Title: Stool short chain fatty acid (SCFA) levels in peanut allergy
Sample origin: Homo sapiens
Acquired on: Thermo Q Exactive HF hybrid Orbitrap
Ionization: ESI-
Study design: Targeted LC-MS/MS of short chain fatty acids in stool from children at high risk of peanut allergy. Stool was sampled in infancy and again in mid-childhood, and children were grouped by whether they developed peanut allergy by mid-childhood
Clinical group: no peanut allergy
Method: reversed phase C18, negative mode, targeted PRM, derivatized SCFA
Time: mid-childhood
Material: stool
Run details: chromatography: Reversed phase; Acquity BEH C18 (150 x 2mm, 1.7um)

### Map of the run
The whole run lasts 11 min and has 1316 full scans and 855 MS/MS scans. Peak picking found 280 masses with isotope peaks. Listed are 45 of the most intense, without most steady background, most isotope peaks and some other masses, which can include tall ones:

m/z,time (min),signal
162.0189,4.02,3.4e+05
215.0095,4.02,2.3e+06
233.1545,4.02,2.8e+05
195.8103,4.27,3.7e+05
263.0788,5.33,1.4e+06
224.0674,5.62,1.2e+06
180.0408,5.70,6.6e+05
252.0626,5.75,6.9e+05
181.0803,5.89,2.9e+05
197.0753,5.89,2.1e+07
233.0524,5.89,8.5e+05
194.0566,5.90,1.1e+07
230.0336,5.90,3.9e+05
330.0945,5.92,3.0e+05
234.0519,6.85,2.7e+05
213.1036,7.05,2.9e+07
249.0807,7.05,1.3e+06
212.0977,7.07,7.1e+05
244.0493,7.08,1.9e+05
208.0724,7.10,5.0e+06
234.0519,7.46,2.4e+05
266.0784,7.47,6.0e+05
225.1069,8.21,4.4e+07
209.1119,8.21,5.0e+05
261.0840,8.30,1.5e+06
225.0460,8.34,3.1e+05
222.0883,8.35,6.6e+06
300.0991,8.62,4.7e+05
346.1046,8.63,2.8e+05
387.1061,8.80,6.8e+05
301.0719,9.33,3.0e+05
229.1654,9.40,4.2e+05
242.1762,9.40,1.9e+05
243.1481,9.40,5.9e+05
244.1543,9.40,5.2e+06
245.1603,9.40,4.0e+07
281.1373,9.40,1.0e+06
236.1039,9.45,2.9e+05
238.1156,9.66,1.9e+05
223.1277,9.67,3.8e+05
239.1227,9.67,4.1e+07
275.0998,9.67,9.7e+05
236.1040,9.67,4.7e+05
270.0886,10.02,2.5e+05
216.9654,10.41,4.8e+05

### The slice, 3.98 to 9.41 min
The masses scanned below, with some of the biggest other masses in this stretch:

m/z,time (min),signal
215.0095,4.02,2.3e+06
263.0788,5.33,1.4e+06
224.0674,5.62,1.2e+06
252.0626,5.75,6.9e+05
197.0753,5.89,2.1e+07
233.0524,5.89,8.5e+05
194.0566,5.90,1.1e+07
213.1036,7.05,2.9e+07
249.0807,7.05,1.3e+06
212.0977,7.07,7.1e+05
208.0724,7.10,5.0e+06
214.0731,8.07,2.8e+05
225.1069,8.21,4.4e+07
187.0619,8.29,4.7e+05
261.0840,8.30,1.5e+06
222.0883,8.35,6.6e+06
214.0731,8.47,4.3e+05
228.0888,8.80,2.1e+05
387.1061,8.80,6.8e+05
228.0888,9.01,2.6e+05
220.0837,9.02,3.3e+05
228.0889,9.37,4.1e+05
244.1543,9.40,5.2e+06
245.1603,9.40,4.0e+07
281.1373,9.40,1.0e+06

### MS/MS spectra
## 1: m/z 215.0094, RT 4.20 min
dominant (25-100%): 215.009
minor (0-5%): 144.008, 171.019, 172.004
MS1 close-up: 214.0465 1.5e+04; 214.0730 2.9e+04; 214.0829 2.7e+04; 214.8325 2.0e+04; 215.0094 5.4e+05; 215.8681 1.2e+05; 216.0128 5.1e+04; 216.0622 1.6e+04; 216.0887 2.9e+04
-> Likely formula C10H4N2O4 ([M-H]-, ion C10H3N2O4-).
Possible structures for C10H4N2O4 [M-H]- (probability):
- pyrrolo[3,4-f]isoindole-1,3,5,7-tetrone, O=c1[nH]c(=O)c2cc3c(=O)[nH]c(=O)c3cc12 49%
- pyrrolo[3,4-e]isoindole-1,3,6,8-tetrone, O=c1[nH]c(=O)c2c1ccc1c(=O)[nH]c(=O)c12 11%
- 3,5-diiminofuro[3,4-f][2]benzofuran-1,7-dione, N=c1oc(=O)c2cc3c(=O)oc(=N)c3cc12 4%
- none of these 36%

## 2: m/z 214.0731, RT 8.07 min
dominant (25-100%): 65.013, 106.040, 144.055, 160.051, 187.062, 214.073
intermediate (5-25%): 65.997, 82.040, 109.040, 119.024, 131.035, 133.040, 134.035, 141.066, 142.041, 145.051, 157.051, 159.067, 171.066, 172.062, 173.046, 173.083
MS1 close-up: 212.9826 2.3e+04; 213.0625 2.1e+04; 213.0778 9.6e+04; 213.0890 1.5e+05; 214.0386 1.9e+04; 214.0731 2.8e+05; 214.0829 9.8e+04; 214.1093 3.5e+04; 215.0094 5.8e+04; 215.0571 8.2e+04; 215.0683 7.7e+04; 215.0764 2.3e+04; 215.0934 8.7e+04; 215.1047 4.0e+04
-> Likely formula C10H9N5O ([M-H]-, ion C10H8N5O-).
Peak assignments:
- 65.013 = C3HN2- loss of C7H7N3O
- 65.997 = C3NO- loss of C7H8N4
- 106.040 = C5H4N3- loss of C5H4N2O
- 109.040 = C5H5N2O- loss of C5H3N3
- 133.040 = C7H5N2O- loss of C3H3N3
- 134.035 = C6H4N3O- loss of C4H4N2
- 144.055 = C8H6N3- loss of C2H2N2O
- 145.051 = C7H5N4- loss of C3H3NO
- 157.051 = C8H5N4- loss of C2H3NO
- 159.067 = C8H7N4- loss of C2HNO
- 160.051 = C8H6N3O- loss of C2H2N2
- 172.062 = C8H6N5- loss of C2H2O
- 173.046 = C8H5N4O- loss of C2H3N
- 187.062 = C9H7N4O- loss of HCN
- 214.073 = C10H8N5O- (precursor)

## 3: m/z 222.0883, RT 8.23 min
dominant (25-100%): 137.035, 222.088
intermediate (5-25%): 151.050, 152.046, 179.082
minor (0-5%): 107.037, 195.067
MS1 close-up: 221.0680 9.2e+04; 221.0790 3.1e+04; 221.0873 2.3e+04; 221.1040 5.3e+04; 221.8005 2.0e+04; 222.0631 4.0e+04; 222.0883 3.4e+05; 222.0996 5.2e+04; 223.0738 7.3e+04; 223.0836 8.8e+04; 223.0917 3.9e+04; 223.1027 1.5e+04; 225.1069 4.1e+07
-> Composition C10H12N3O3-; not identified further.
Peak assignments:
- 137.035 = C6H5N2O2- loss of C4H7NO
- 151.050 = C7H7N2O2- loss of C3H5NO
- 152.046 = C6H6N3O2- loss of C4H6O
- 179.082 = C9H11N2O2- loss of HNCO
- 222.088 = C10H12N3O3- (precursor)

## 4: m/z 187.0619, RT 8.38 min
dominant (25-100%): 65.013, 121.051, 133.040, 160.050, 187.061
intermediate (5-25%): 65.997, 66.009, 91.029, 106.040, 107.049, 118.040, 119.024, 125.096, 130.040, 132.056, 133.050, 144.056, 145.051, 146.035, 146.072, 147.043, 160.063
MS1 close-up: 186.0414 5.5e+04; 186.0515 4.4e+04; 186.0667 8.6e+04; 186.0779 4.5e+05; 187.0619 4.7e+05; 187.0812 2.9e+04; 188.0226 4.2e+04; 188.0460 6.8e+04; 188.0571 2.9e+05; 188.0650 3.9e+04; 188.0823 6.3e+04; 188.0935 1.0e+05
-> Composition C9H7N4O-; not identified further. May be an in-source fragment.
Peak assignments:
- 65.997 = C3NO- loss of C6H7N3
- 91.029 = C5H3N2- loss of C4H4N2O
- 106.040 = C5H4N3- loss of C4H3NO
- 118.040 = C6H4N3- loss of C3H3NO
- 130.040 = C7H4N3- loss of C2H3NO
- 133.040 = C7H5N2O- loss of C2H2N2
- 144.056 = C8H6N3- loss of HNCO
- 145.051 = C7H5N4- loss of C2H2O
- 146.035 = C7H4N3O- loss of C2H3N
- 147.043 = C7H5N3O-•
- 160.050 = C8H6N3O- loss of HCN
- 187.061 = C9H7N4O- (precursor)

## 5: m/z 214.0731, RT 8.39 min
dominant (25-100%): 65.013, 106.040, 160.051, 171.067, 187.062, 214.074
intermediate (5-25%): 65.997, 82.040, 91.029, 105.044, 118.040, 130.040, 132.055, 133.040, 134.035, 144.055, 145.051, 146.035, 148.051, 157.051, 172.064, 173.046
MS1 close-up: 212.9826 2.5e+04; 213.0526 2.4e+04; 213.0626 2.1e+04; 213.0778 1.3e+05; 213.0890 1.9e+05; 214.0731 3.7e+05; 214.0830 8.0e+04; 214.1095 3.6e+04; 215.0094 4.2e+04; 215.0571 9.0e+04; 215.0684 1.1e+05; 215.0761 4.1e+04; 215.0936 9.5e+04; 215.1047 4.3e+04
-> Likely formula C10H9N5O ([M-H]-, ion C10H8N5O-).
Peak assignments:
- 65.013 = C3HN2- loss of C7H7N3O
- 65.997 = C3NO- loss of C7H8N4
- 82.040 = C3H4N3- loss of C7H4N2O
- 91.029 = C5H3N2- loss of C5H5N3O
- 106.040 = C5H4N3- loss of C5H4N2O
- 118.040 = C6H4N3- loss of C4H4N2O
- 130.040 = C7H4N3- loss of C3H4N2O
- 133.040 = C7H5N2O- loss of C3H3N3
- 134.035 = C6H4N3O- loss of C4H4N2
- 144.055 = C8H6N3- loss of C2H2N2O
- 145.051 = C7H5N4- loss of C3H3NO
- 146.035 = C7H4N3O- loss of C3H4N2
- 148.051 = C7H6N3O- loss of C3H2N2
- 157.051 = C8H5N4- loss of C2H3NO
- 160.051 = C8H6N3O- loss of C2H2N2
- 171.067 = C9H7N4- loss of HNCO
- 173.046 = C8H5N4O- loss of C2H3N
- 187.062 = C9H7N4O- loss of HCN
- 214.074 = C10H8N5O- (precursor)

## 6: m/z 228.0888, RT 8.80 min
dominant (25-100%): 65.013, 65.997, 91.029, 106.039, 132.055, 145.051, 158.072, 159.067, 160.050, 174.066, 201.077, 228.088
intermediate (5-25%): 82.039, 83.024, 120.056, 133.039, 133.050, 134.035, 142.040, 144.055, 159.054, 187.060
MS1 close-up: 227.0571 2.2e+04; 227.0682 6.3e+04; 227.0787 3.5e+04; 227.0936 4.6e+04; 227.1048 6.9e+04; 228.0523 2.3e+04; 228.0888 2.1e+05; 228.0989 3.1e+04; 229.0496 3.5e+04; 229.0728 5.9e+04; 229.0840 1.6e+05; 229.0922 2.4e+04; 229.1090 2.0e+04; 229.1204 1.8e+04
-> Likely formula C11H11N5O ([M-H]-, ion C11H10N5O-).
Peak assignments:
- 120.056 = C6H6N3- loss of C5H4N2O
- 133.039 = C7H5N2O- loss of C4H5N3
- 134.035 = C6H4N3O- loss of C5H6N2
- 145.051 = C7H5N4- loss of C4H5NO
- 158.072 = C9H8N3- loss of C2H2N2O
- 159.054 = C7H5N5-•
- 159.067 = C8H7N4- loss of C3H3NO
- 160.050 = C8H6N3O- loss of C3H4N2
- 174.066 = C9H8N3O- loss of C2H2N2
- 201.077 = C10H9N4O- loss of HCN
- 228.088 = C11H10N5O- (precursor)

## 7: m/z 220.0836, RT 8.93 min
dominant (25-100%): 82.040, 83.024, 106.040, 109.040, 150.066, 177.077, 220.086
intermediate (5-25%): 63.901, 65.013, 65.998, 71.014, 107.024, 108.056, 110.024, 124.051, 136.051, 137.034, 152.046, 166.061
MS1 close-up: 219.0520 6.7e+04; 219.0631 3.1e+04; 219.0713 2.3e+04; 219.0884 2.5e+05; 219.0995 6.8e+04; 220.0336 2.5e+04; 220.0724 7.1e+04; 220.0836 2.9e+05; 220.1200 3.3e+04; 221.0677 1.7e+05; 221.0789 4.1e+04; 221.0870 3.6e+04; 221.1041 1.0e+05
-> Composition C9H10N5O2-; not identified further.
Peak assignments:
- 65.013 = C3HN2- loss of C6H9N3O2
- 65.998 = C3NO- loss of C6H10N4O
- 71.014 = C3H3O2- loss of C6H7N5
- 82.040 = C3H4N3- loss of C6H6N2O2
- 106.040 = C5H4N3- loss of C4H6N2O2
- 108.056 = C5H6N3- loss of C4H4N2O2
- 109.040 = C5H5N2O- loss of C4H5N3O
- 110.024 = C5H4NO2- loss of C4H6N4
- 124.051 = C5H6N3O- loss of C4H4N2O
- 136.051 = C6H6N3O- loss of C3H4N2O
- 137.034 = C6H5N2O2- loss of C3H5N3
- 150.066 = C7H8N3O- loss of C2H2N2O
- 152.046 = C6H6N3O2- loss of C3H4N2
- 166.061 = C7H8N3O2- loss of C2H2N2
- 177.077 = C8H9N4O- loss of HNCO

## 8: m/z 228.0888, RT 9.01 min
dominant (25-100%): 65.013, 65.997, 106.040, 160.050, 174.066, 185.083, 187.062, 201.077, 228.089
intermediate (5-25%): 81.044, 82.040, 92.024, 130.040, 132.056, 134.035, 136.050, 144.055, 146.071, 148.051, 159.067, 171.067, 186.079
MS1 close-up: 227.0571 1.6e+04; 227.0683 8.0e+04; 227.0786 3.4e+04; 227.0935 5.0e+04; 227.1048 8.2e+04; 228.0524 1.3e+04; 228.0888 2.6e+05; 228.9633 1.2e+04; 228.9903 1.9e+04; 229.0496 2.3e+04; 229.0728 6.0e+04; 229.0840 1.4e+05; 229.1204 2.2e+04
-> Likely formula C11H11N5O ([M-H]-, ion C11H10N5O-).
Peak assignments:
- 130.040 = C7H4N3- loss of C4H6N2O
- 134.035 = C6H4N3O- loss of C5H6N2
- 144.055 = C8H6N3- loss of C3H4N2O
- 146.071 = C8H8N3- loss of C3H2N2O
- 148.051 = C7H6N3O- loss of C4H4N2
- 159.067 = C8H7N4- loss of C3H3NO
- 171.067 = C9H7N4- loss of C2H3NO
- 174.066 = C9H8N3O- loss of C2H2N2
- 185.083 = C10H9N4- loss of HNCO
- 187.062 = C9H7N4O- loss of C2H3N
- 201.077 = C10H9N4O- loss of HCN
- 228.089 = C11H10N5O- (precursor)

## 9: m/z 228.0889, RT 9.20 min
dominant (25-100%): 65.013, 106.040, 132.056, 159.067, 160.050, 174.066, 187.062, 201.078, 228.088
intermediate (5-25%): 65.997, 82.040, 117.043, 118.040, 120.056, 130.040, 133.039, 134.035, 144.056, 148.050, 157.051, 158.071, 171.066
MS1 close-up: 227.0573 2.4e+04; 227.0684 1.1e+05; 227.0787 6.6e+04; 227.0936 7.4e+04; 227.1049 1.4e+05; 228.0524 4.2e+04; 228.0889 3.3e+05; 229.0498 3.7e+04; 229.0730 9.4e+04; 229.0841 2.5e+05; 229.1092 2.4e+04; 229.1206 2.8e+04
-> Likely formula C11H11N5O ([M-H]-, ion C11H10N5O-).
Peak assignments:
- 65.013 = C3HN2- loss of C8H9N3O
- 65.997 = C3NO- loss of C8H10N4
- 82.040 = C3H4N3- loss of C8H6N2O
- 106.040 = C5H4N3- loss of C6H6N2O
- 118.040 = C6H4N3- loss of C5H6N2O
- 120.056 = C6H6N3- loss of C5H4N2O
- 130.040 = C7H4N3- loss of C4H6N2O
- 133.039 = C5H3N5-•
- 134.035 = C6H4N3O- loss of C5H6N2
- 144.056 = C8H6N3- loss of C3H4N2O
- 148.050 = C7H6N3O- loss of C4H4N2
- 157.051 = C8H5N4- loss of C3H5NO
- 158.071 = C9H8N3- loss of C2H2N2O
- 159.067 = C8H7N4- loss of C3H3NO
- 160.050 = C8H6N3O- loss of C3H4N2
- 171.066 = C9H7N4- loss of C2H3NO
- 174.066 = C9H8N3O- loss of C2H2N2
- 187.062 = C9H7N4O- loss of C2H3N
- 201.078 = C10H9N4O- loss of HCN
- 228.088 = C11H10N5O- (precursor)

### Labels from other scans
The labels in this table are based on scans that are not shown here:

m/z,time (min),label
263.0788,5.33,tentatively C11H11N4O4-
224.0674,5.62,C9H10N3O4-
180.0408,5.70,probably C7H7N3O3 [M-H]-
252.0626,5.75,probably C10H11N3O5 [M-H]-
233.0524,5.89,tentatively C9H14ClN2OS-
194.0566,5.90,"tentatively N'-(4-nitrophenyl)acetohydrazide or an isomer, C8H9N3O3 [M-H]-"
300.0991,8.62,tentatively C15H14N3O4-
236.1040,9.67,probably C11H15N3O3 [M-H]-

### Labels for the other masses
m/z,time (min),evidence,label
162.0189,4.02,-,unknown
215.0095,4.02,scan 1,probably C10H4N2O4 [M-H]-
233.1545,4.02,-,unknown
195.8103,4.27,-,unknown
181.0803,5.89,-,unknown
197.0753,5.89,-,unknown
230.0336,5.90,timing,probably [M+Cl]- of the molecule that gives 194.0566 (tentatively N'-(4-nitrophenyl)acetohydrazide or an isomer)
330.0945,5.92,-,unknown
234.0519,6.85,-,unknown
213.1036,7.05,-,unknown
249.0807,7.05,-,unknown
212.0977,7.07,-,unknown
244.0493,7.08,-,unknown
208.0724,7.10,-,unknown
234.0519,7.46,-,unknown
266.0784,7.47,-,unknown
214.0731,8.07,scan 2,probably C10H9N5O [M-H]-
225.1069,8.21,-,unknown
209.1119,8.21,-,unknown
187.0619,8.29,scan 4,probably C9H7N4O-
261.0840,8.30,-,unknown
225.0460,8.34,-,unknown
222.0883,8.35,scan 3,C10H12N3O3-
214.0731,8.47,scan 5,probably C10H9N5O [M-H]-
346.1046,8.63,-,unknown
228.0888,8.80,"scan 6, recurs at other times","probably C11H11N5O [M-H]- (perhaps background, or a peak's tail)"
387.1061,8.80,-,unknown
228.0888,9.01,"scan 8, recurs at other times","probably C11H11N5O [M-H]- (perhaps background, or a peak's tail)"
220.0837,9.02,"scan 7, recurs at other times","C9H10N5O2- (perhaps background, or a peak's tail)"
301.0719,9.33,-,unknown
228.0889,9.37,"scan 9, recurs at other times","probably C11H11N5O [M-H]- (perhaps background, or a peak's tail)"
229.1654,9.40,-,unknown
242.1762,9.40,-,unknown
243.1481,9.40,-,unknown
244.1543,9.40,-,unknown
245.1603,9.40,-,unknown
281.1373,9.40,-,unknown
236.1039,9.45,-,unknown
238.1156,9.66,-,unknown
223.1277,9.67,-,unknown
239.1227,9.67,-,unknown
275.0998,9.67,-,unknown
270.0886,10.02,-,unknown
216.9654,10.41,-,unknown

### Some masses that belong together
- At 5.90 min, 2 masses probably come from one molecule, tentatively N'-(4-nitrophenyl)acetohydrazide or an isomer (C8H9N3O3): 194.0566 [M-H]- and 230.0336 [M+Cl]-.